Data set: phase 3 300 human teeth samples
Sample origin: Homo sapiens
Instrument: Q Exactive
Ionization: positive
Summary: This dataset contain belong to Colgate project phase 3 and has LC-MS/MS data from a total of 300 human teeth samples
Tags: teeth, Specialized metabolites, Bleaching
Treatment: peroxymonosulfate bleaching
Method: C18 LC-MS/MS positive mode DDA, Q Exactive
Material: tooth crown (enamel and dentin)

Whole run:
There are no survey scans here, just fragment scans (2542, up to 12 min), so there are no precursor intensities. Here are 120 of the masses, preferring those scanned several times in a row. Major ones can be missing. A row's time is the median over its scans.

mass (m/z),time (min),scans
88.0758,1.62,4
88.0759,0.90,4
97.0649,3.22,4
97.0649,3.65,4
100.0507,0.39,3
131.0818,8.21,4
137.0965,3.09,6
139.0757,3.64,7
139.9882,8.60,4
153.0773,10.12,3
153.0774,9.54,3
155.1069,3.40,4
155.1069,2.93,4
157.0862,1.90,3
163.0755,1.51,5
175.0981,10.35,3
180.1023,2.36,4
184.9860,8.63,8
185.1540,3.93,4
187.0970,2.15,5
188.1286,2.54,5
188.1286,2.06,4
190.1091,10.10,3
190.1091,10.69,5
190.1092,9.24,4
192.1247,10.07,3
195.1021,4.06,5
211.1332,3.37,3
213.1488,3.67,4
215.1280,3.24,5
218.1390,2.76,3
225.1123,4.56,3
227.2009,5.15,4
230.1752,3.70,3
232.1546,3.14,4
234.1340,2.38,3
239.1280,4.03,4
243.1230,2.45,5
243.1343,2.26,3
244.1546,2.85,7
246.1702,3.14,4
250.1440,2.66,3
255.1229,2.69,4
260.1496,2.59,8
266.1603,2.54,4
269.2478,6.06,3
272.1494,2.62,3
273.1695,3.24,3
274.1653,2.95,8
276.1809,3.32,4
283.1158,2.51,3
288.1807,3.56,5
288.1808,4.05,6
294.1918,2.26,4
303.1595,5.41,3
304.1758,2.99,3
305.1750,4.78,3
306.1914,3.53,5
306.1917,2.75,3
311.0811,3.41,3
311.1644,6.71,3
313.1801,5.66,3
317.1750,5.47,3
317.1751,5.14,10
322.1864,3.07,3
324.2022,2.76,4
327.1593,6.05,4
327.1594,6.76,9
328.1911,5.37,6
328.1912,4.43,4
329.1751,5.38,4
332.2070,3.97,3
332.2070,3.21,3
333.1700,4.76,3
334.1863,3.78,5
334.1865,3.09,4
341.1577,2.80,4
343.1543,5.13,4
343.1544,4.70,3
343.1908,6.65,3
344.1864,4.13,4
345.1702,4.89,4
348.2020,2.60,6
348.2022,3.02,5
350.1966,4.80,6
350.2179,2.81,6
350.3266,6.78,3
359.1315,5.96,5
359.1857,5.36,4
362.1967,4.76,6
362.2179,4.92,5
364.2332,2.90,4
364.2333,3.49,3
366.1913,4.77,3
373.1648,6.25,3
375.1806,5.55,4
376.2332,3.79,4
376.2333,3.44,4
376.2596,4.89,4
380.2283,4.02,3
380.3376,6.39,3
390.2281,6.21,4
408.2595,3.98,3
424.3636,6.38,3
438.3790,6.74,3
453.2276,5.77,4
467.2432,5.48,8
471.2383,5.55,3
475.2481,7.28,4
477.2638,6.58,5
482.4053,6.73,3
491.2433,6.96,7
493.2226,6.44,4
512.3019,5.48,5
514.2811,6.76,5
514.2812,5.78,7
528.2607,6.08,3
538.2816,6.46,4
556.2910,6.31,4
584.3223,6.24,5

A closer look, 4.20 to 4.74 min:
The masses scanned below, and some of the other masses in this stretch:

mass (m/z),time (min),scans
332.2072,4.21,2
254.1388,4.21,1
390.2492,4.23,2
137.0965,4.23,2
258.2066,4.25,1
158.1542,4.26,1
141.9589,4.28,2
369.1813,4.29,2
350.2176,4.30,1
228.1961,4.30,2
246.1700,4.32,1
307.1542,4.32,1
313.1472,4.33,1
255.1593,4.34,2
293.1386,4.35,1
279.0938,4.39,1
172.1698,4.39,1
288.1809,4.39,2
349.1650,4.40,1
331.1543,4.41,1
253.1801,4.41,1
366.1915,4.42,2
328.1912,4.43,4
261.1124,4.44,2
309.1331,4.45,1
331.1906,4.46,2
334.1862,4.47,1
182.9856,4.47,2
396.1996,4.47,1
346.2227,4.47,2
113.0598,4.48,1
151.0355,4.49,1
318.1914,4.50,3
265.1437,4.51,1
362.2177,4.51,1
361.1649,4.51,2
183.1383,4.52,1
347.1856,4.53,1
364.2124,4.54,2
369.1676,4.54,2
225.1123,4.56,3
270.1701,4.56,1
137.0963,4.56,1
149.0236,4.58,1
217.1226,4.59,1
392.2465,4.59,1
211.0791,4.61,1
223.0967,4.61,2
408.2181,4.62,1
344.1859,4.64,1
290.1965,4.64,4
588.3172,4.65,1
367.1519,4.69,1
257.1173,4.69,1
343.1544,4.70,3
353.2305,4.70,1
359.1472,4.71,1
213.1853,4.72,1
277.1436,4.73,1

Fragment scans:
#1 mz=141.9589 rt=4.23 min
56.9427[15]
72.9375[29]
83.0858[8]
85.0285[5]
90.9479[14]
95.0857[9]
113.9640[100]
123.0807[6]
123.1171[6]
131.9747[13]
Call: Likely iron adduct ion: FeC3H4NO2+. Estimated probability 0.97.

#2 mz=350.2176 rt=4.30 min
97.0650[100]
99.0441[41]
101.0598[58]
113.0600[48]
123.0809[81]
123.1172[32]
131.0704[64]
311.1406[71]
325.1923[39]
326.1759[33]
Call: Likely formula C16H28O7 ([M+NH4]+, ion C16H32NO7+). Estimated probability 0.82.
Annotated peaks:
  m/z 97.0650 C6H9O+
  m/z 99.0441 C5H7O2+
  m/z 101.0598 C5H9O2+
  m/z 113.0600 C6H9O2+
  m/z 123.1172 C9H15+
  m/z 131.0704 C6H11O3+

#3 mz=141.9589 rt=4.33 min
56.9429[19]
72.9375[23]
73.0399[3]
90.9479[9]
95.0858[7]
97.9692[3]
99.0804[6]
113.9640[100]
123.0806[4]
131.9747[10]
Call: Likely iron adduct ion: FeC3H4NO2+. Estimated probability 0.97.

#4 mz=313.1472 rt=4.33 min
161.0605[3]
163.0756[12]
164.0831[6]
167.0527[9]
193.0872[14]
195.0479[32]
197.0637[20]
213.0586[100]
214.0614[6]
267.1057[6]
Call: Ranked ion formulas (unconfirmed): C16H25O4S+ 0.71. If right, neutral C16H24O4S, [M+H]+. Under C16H25O4S+: fragment formulas: 267.1057 C14H19O3S+, 213.0586 C10H13O3S+, 197.0637 C10H13O2S+, 195.0479 C10H11O2S+, 193.0872 C11H13O3+, 167.0527 C9H11OS+, 163.0756 C10H11O2+. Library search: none.

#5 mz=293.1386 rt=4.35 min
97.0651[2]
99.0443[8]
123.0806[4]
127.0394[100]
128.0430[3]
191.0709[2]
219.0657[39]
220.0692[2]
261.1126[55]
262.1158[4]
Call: Best ion formula, uncertain: C16H21O5+. Estimated probability 0.55.
Annotated peaks:
  m/z 99.0443 C5H7O2+
  m/z 127.0394 C6H7O3+
  m/z 219.0657 C12H11O4+ (loss of C4H10O)
  m/z 261.1126 C15H17O4+ (loss of CH4O)

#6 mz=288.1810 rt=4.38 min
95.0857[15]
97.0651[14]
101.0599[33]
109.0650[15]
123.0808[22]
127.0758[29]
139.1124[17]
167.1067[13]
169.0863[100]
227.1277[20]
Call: Likely formula C14H22O5 ([M+NH4]+, ion C14H26NO5+). Estimated probability 0.76.
Annotated peaks:
  m/z 95.0857 C7H11+
  m/z 97.0651 C6H9O+
  m/z 101.0599 C5H9O2+
  m/z 109.0650 C7H9O+
  m/z 127.0758 C7H11O2+
  m/z 139.1124 C9H15O+
  m/z 167.1067 C10H15O2+
  m/z 169.0863 C9H13O3+
  m/z 227.1277 C12H19O4+ (loss of C2H7NO)

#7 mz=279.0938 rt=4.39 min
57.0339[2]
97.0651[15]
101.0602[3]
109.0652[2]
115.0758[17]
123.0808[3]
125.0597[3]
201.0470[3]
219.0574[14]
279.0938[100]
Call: Composition C18H16OP+; not identified further.

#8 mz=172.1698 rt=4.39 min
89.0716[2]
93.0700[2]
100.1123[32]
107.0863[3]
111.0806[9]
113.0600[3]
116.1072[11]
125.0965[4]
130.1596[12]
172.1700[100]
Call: Likely formula C10H21NO ([M+H]+, ion C10H22NO+). Estimated probability 0.95. Class: Carboxylic acids and derivatives.
Possible structures for C10H21NO [M+H]+ (probability):
  N,N-Dibutylacetamide, CCCCN(CCCC)C(C)=O: 0.37
  N-octylacetamide, CCCCCCCCNC(C)=O: 0.09
  not listed: 0.54
Annotated peaks:
  m/z 93.0700 C7H9+
  m/z 100.1123 C6H14N+ (loss of C4H8O)
  m/z 116.1072 C6H14NO+ (loss of C4H8)
  m/z 130.1596 C8H20N+ (loss of C2H2O)
  m/z 172.1700 C10H22NO+ (precursor)

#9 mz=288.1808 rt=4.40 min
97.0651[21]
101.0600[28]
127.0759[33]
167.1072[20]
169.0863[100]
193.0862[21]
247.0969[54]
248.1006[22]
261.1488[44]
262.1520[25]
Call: Best ion formula, uncertain: C14H26NO5+. Estimated probability 0.72.
Annotated peaks:
  m/z 97.0651 C6H9O+
  m/z 101.0600 C5H9O2+
  m/z 127.0759 C7H11O2+
  m/z 167.1072 C10H15O2+
  m/z 169.0863 C9H13O3+
  m/z 193.0862 C11H13O3+

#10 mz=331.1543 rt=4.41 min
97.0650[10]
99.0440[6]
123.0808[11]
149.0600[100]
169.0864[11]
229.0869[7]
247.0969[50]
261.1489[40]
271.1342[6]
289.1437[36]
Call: Composition C19H23O5+; not identified further. Estimated probability 0.99.
Annotated peaks:
  m/z 97.0650 C6H9O+
  m/z 99.0440 C5H7O2+
  m/z 149.0600 C9H9O2+
  m/z 169.0864 C9H13O3+
  m/z 229.0869 C14H13O3+
  m/z 247.0969 C14H15O4+ (loss of C5H8O)
  m/z 261.1489 C16H21O3+ (loss of C3H2O2)
  m/z 271.1342 C17H19O3+ (loss of C2H4O2)
  m/z 289.1437 C17H21O4+ (loss of C2H2O)

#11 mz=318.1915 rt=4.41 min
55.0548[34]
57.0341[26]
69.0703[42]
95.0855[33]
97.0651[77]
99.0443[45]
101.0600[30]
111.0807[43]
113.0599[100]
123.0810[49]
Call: Likely formula C15H24O6 ([M+NH4]+, ion C15H28NO6+). Estimated probability 0.85.
Annotated peaks:
  m/z 55.0548 C4H7+
  m/z 57.0341 C3H5O+
  m/z 69.0703 C5H9+
  m/z 95.0855 C7H11+
  m/z 97.0651 C6H9O+
  m/z 99.0443 C5H7O2+
  m/z 101.0600 C5H9O2+
  m/z 111.0807 C7H11O+
  m/z 113.0599 C6H9O2+

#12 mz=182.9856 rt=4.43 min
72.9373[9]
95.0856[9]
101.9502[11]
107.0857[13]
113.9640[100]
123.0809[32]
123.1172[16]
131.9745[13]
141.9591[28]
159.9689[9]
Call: Likely iron adduct ion: FeC5H7N2O2+. Estimated probability 0.75.

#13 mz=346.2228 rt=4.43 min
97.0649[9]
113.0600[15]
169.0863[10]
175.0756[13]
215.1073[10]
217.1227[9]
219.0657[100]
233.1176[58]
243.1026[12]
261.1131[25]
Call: Composition C17H32NO6+; not identified further. This scan alone may not settle the call. Much of the strong signal is not assigned to this ion.

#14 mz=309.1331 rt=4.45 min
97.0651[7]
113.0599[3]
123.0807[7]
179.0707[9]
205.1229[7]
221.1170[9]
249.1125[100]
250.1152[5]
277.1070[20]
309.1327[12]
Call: Best ion formula, uncertain: C16H21O6+. Estimated probability 0.70.
Annotated peaks:
  m/z 97.0651 C6H9O+
  m/z 179.0707 C10H11O3+
  m/z 205.1229 C13H17O2+
  m/z 221.1170 C13H17O3+ (loss of C3H4O3)
  m/z 249.1125 C14H17O4+ (loss of C2H4O2)
  m/z 277.1070 C15H17O5+ (loss of CH4O)
  m/z 309.1327 C16H21O6+ (precursor)

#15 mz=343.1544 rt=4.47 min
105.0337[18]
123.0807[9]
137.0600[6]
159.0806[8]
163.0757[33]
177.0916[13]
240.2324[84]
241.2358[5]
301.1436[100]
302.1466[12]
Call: Best ion formula, uncertain: C20H23O5+. Estimated probability 0.63.
Annotated peaks:
  m/z 105.0337 C7H5O+
  m/z 137.0600 C8H9O2+
  m/z 159.0806 C11H11O+
  m/z 163.0757 C10H11O2+
  m/z 177.0916 C11H13O2+
  m/z 301.1436 C18H21O4+ (loss of C2H2O)

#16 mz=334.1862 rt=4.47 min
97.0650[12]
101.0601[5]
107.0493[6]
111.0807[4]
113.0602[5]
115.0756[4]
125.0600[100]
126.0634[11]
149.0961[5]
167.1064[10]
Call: Likely formula C15H24O7 ([M+NH4]+, ion C15H28NO7+). Estimated probability 0.86.
Annotated peaks:
  m/z 97.0650 C6H9O+
  m/z 101.0601 C5H9O2+
  m/z 107.0493 C7H7O+
  m/z 111.0807 C7H11O+
  m/z 113.0602 C6H9O2+
  m/z 115.0756 C6H11O2+
  m/z 125.0600 C7H9O2+
  m/z 149.0961 C10H13O+
  m/z 167.1064 C10H15O2+

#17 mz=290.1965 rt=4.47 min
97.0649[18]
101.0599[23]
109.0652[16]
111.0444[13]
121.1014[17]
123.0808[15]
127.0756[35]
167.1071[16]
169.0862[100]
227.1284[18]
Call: Likely formula C14H24O5 ([M+NH4]+, ion C14H28NO5+). Estimated probability 0.91.
Annotated peaks:
  m/z 97.0649 C6H9O+
  m/z 101.0599 C5H9O2+
  m/z 109.0652 C7H9O+
  m/z 111.0444 C6H7O2+
  m/z 121.1014 C9H13+
  m/z 127.0756 C7H11O2+
  m/z 227.1284 C12H19O4+

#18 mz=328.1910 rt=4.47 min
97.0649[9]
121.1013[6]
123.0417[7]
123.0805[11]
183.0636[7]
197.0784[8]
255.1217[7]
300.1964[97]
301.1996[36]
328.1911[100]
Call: Best ion formula, uncertain: C20H26NO3+. Estimated probability 0.59.
Annotated peaks:
  m/z 97.0649 C6H9O+
  m/z 121.1013 C9H13+
  m/z 300.1964 C19H26NO2+ (loss of CO)
  m/z 328.1911 C20H26NO3+ (precursor)

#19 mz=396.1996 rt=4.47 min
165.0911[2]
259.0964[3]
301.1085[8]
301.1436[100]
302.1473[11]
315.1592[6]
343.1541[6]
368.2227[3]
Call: Best ion formula, uncertain: C20H30NO7+. This scan alone may not settle the call. Estimated probability 0.59.
Annotated peaks:
  m/z 301.1085 C17H17O5+
  m/z 301.1436 C18H21O4+
  m/z 315.1592 C19H23O4+
  m/z 343.1541 C20H23O5+ (loss of 2 H2O + NH3)

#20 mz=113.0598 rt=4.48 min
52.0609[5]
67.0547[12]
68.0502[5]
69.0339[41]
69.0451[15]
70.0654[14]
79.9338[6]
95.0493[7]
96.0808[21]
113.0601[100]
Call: Precursor loses H2O to 95.0493, CH2O2 to 67.0547. Low-mass fragments fit 69.0451 C3H5N2+, 69.0339 C4H5O+, 68.0502 C4H6N+, 67.0547 C5H7+. No formula scored well. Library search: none.

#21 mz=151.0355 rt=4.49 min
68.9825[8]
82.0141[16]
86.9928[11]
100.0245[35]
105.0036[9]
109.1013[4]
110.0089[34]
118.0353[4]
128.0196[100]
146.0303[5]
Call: Likely magnesium adduct ion: MgC5H7N2O2+. Estimated probability 0.79.

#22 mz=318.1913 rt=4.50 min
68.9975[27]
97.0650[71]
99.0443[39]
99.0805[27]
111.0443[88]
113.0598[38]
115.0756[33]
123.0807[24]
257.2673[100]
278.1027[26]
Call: Likely formula C15H24O6 ([M+NH4]+, ion C15H28NO6+). Estimated probability 0.90.
Annotated peaks:
  m/z 68.9975 C3HO2+
  m/z 97.0650 C6H9O+
  m/z 99.0443 C5H7O2+
  m/z 99.0805 C6H11O+
  m/z 111.0443 C6H7O2+
  m/z 113.0598 C6H9O2+
  m/z 115.0756 C6H11O2+

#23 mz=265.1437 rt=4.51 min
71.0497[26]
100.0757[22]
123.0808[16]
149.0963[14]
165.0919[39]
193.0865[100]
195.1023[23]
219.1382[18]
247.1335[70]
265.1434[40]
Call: Composition C15H21O4+; not identified further. Estimated probability 0.99.
Annotated peaks:
  m/z 71.0497 C4H7O+
  m/z 149.0963 C10H13O+
  m/z 165.0919 C10H13O2+
  m/z 193.0865 C11H13O3+ (loss of C4H8O)
  m/z 195.1023 C11H15O3+ (loss of C4H6O)
  m/z 219.1382 C14H19O2+ (loss of CH2O2)
  m/z 247.1335 C15H19O3+ (loss of H2O)
  m/z 265.1434 C15H21O4+ (precursor)

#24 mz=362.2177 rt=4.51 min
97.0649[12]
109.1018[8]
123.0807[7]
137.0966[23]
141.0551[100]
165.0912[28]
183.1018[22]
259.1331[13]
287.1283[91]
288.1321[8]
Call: Likely formula C17H28O7 ([M+NH4]+, ion C17H32NO7+). Estimated probability 0.85.
Annotated peaks:
  m/z 97.0649 C6H9O+
  m/z 109.1018 C8H13+
  m/z 137.0966 C9H13O+
  m/z 141.0551 C7H9O3+
  m/z 165.0912 C10H13O2+
  m/z 183.1018 C10H15O3+
  m/z 259.1331 C16H19O3+

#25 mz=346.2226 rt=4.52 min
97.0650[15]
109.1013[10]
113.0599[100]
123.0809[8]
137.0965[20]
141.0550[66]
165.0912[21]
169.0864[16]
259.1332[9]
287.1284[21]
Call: Likely formula C17H28O6 ([M+NH4]+, ion C17H32NO6+). Estimated probability 0.86.
Annotated peaks:
  m/z 97.0650 C6H9O+
  m/z 109.1013 C8H13+
  m/z 113.0599 C6H9O2+
  m/z 137.0965 C9H13O+
  m/z 141.0550 C7H9O3+
  m/z 165.0912 C10H13O2+
  m/z 169.0864 C9H13O3+

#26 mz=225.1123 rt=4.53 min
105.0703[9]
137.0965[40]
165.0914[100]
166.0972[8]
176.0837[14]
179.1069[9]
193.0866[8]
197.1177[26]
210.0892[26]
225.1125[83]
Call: Composition C12H17O4+; not identified further. Estimated probability 1.00.
Annotated peaks:
  m/z 105.0703 C8H9+
  m/z 137.0965 C9H13O+ (loss of C3H4O3)
  m/z 165.0914 C10H13O2+ (loss of C2H4O2)
  m/z 176.0837 C11H12O2+•
  m/z 179.1069 C11H15O2+ (loss of CH2O2)
  m/z 193.0866 C11H13O3+ (loss of CH4O)
  m/z 197.1177 C11H17O3+ (loss of CO)
  m/z 210.0892 C11H14O4+•
  m/z 225.1125 C12H17O4+ (precursor)

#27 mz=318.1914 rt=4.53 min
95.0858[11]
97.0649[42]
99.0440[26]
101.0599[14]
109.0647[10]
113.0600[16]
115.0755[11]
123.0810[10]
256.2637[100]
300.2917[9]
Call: Likely formula C15H24O6 ([M+NH4]+, ion C15H28NO6+). This scan alone may not settle the call. Estimated probability 0.78.
Annotated peaks:
  m/z 95.0858 C7H11+
  m/z 97.0649 C6H9O+
  m/z 99.0440 C5H7O2+
  m/z 101.0599 C5H9O2+
  m/z 109.0647 C7H9O+
  m/z 113.0600 C6H9O2+
  m/z 115.0755 C6H11O2+

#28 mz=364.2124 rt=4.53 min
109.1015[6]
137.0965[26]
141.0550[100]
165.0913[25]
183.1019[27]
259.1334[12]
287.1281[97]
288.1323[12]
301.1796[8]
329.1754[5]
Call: Likely formula C20H26O5 ([M+NH4]+, ion C20H30NO5+). Estimated probability 0.78.
Annotated peaks:
  m/z 109.1015 C8H13+
  m/z 137.0965 C9H13O+
  m/z 141.0550 C7H9O3+
  m/z 165.0913 C10H13O2+
  m/z 183.1019 C10H15O3+
  m/z 259.1334 C16H19O3+
  m/z 287.1281 C17H19O4+
  m/z 301.1796 C19H25O3+ (loss of CH5NO2)
  m/z 329.1754 C20H25O4+ (loss of H2O + NH3)

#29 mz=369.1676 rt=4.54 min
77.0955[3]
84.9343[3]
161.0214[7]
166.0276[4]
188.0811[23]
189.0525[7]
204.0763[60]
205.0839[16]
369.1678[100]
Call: Elutes with scan 28, and the two masses fit one molecule, C20H26O5, as [M+NH4]+ there and [M+Na]+ here. That would make the ion C20H26NaO5+.
Annotated peaks:
  m/z 161.0214 C7H6NaO3+
  m/z 188.0811 C10H13NaO2+•
  m/z 189.0525 C9H10NaO3+
  m/z 204.0763 C10H13NaO3+•
  m/z 205.0839 C10H14NaO3+
  m/z 369.1678 C20H26NaO5+ (precursor)

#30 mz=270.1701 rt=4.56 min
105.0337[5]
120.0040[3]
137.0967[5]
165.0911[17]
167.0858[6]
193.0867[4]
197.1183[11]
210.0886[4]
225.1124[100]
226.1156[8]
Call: Best ion formula, uncertain: C14H24NO4+. Another ion of the same compound would help confirm this. Estimated probability 0.75.
Annotated peaks:
  m/z 105.0337 C7H5O+
  m/z 137.0967 C9H13O+
  m/z 165.0911 C10H13O2+
  m/z 167.0858 C13H11+
  m/z 197.1183 C11H17O3+ (loss of C3H7NO)
  m/z 225.1124 C12H17O4+ (loss of C2H7N)

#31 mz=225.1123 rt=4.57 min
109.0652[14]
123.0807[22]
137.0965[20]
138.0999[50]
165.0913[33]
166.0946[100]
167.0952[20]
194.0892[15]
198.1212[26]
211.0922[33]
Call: Likely formula C12H16O4 ([M+H]+, ion C12H17O4+). Much of the strong signal is not assigned to this ion.

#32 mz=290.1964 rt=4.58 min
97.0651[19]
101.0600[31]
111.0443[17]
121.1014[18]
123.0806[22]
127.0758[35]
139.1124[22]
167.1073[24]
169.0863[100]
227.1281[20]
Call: Likely formula C14H24O5 ([M+NH4]+, ion C14H28NO5+). Estimated probability 0.91.
Annotated peaks:
  m/z 97.0651 C6H9O+
  m/z 101.0600 C5H9O2+
  m/z 111.0443 C6H7O2+
  m/z 121.1014 C9H13+
  m/z 127.0758 C7H11O2+
  m/z 139.1124 C9H15O+
  m/z 227.1281 C12H19O4+

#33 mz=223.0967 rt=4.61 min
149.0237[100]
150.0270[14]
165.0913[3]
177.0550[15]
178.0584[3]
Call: Likely Diethyl phthalate, CCOC(=O)c1ccccc1C(=O)OCC (C12H14O4, [M+H]+). Estimated probability 0.86.
Possible structures for C12H14O4 [M+H]+ (probability):
  Diethyl phthalate, CCOC(=O)c1ccccc1C(=O)OCC: 0.86
  not listed: 0.14
Annotated peaks:
  m/z 149.0237 C8H5O3+ (loss of C4H10O)
  m/z 177.0550 C10H9O3+ (loss of C2H6O)

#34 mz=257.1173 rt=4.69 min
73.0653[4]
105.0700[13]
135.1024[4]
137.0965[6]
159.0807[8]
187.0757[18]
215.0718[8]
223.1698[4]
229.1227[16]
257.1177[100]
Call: Composition C16H17O3+; not identified further. Estimated probability 0.99.
Annotated peaks:
  m/z 73.0653 C4H9O+
  m/z 105.0700 C8H9+
  m/z 137.0965 C9H13O+
  m/z 159.0807 C11H11O+ (loss of C5H6O2)
  m/z 187.0757 C12H11O2+ (loss of C4H6O)
  m/z 215.0718 C13H11O3+ (loss of C3H6)
  m/z 229.1227 C15H17O2+ (loss of CO)
  m/z 257.1177 C16H17O3+ (precursor)

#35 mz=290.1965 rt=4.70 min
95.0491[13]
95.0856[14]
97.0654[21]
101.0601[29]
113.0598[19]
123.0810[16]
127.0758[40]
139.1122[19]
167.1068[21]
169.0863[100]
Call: Likely formula C14H24O5 ([M+NH4]+, ion C14H28NO5+). Estimated probability 0.90.
Annotated peaks:
  m/z 95.0491 C6H7O+
  m/z 95.0856 C7H11+
  m/z 97.0654 C6H9O+
  m/z 101.0601 C5H9O2+
  m/z 113.0598 C6H9O2+
  m/z 127.0758 C7H11O2+
  m/z 139.1122 C9H15O+

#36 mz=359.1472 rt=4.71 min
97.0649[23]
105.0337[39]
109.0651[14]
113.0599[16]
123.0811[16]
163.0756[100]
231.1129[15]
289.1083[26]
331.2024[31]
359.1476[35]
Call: Best ion formula, uncertain: C18H24NaO6+. Another ion of the same compound would help confirm this. Estimated probability 0.67.
Annotated peaks:
  m/z 97.0649 C6H9O+
  m/z 105.0337 C7H5O+
  m/z 109.0651 C7H9O+
  m/z 113.0599 C6H9O2+
  m/z 163.0756 C10H11O2+
  m/z 289.1083 C16H17O5+
  m/z 359.1476 C18H24NaO6+ (precursor)

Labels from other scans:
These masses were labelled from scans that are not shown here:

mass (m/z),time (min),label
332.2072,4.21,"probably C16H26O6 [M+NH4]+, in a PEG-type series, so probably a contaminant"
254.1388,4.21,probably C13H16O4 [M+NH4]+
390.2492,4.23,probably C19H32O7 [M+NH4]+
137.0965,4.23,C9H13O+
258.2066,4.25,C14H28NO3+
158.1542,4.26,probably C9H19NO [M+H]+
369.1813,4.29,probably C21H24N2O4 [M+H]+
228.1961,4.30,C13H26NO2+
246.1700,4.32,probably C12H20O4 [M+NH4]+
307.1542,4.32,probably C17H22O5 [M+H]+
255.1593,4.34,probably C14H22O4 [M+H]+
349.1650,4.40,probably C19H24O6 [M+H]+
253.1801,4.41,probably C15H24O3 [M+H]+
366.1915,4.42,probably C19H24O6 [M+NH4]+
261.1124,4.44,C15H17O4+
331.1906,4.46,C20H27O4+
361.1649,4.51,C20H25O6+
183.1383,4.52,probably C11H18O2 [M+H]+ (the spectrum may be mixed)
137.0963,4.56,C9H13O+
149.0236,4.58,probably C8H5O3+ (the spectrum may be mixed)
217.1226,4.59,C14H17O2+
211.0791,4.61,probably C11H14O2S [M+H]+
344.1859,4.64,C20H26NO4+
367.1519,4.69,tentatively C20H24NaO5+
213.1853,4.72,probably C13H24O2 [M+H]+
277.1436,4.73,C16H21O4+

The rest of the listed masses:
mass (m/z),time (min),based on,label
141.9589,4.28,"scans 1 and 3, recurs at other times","probably an iron adduct ion (perhaps background, or a peak's tail)"
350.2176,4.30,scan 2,probably C16H28O7 [M+NH4]+
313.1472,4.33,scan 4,not assigned
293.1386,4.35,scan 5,tentatively C16H21O5+
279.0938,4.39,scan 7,probably C18H16OP+
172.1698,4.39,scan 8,probably C10H21NO [M+H]+
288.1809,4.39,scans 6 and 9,"probably C14H22O5 [M+NH4]+, in a PEG-type series, so probably a contaminant"
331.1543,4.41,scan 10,C19H23O5+
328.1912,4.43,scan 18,tentatively C20H26NO3+
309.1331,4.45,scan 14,tentatively C16H21O6+
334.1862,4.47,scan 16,probably C15H24O7 [M+NH4]+
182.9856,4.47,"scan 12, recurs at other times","probably an iron adduct ion (perhaps background, or a peak's tail)"
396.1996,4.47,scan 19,tentatively C20H30NO7+
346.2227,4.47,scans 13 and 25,probably C17H28O6 [M+NH4]+
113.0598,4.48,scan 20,not assigned
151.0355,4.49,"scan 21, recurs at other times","probably a magnesium adduct ion (perhaps background, or a peak's tail)"
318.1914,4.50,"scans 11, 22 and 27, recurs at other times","probably C15H24O6 [M+NH4]+ (perhaps background, or a peak's tail)"
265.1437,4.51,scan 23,C15H21O4+
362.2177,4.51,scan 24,probably C17H28O7 [M+NH4]+
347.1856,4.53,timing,probably [M+H]+ of the molecule that gives 364.2124 (C20H26O5)
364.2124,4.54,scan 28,probably C20H26O5 [M+NH4]+
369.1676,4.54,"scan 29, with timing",probably [M+Na]+ of the molecule that gives 364.2124 (C20H26O5)
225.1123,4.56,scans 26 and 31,probably C12H16O4 [M+H]+ (the spectrum may be mixed)
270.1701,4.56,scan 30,tentatively C14H24NO4+
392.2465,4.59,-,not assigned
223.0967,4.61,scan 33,"likely Diethyl phthalate, C12H14O4 [M+H]+, usually a lab contaminant"
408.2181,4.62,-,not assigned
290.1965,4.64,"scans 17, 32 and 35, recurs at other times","probably C14H24O5 [M+NH4]+ (perhaps background, or a peak's tail)"
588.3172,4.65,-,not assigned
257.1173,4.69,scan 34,C16H17O3+
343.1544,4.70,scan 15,tentatively C20H23O5+
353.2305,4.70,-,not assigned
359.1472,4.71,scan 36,tentatively C18H24NaO6+

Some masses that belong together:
- At 4.54 min, 3 masses probably come from one molecule, C20H26O5: 364.2124 [M+NH4]+, 347.1856 [M+H]+ and 369.1676 [M+Na]+.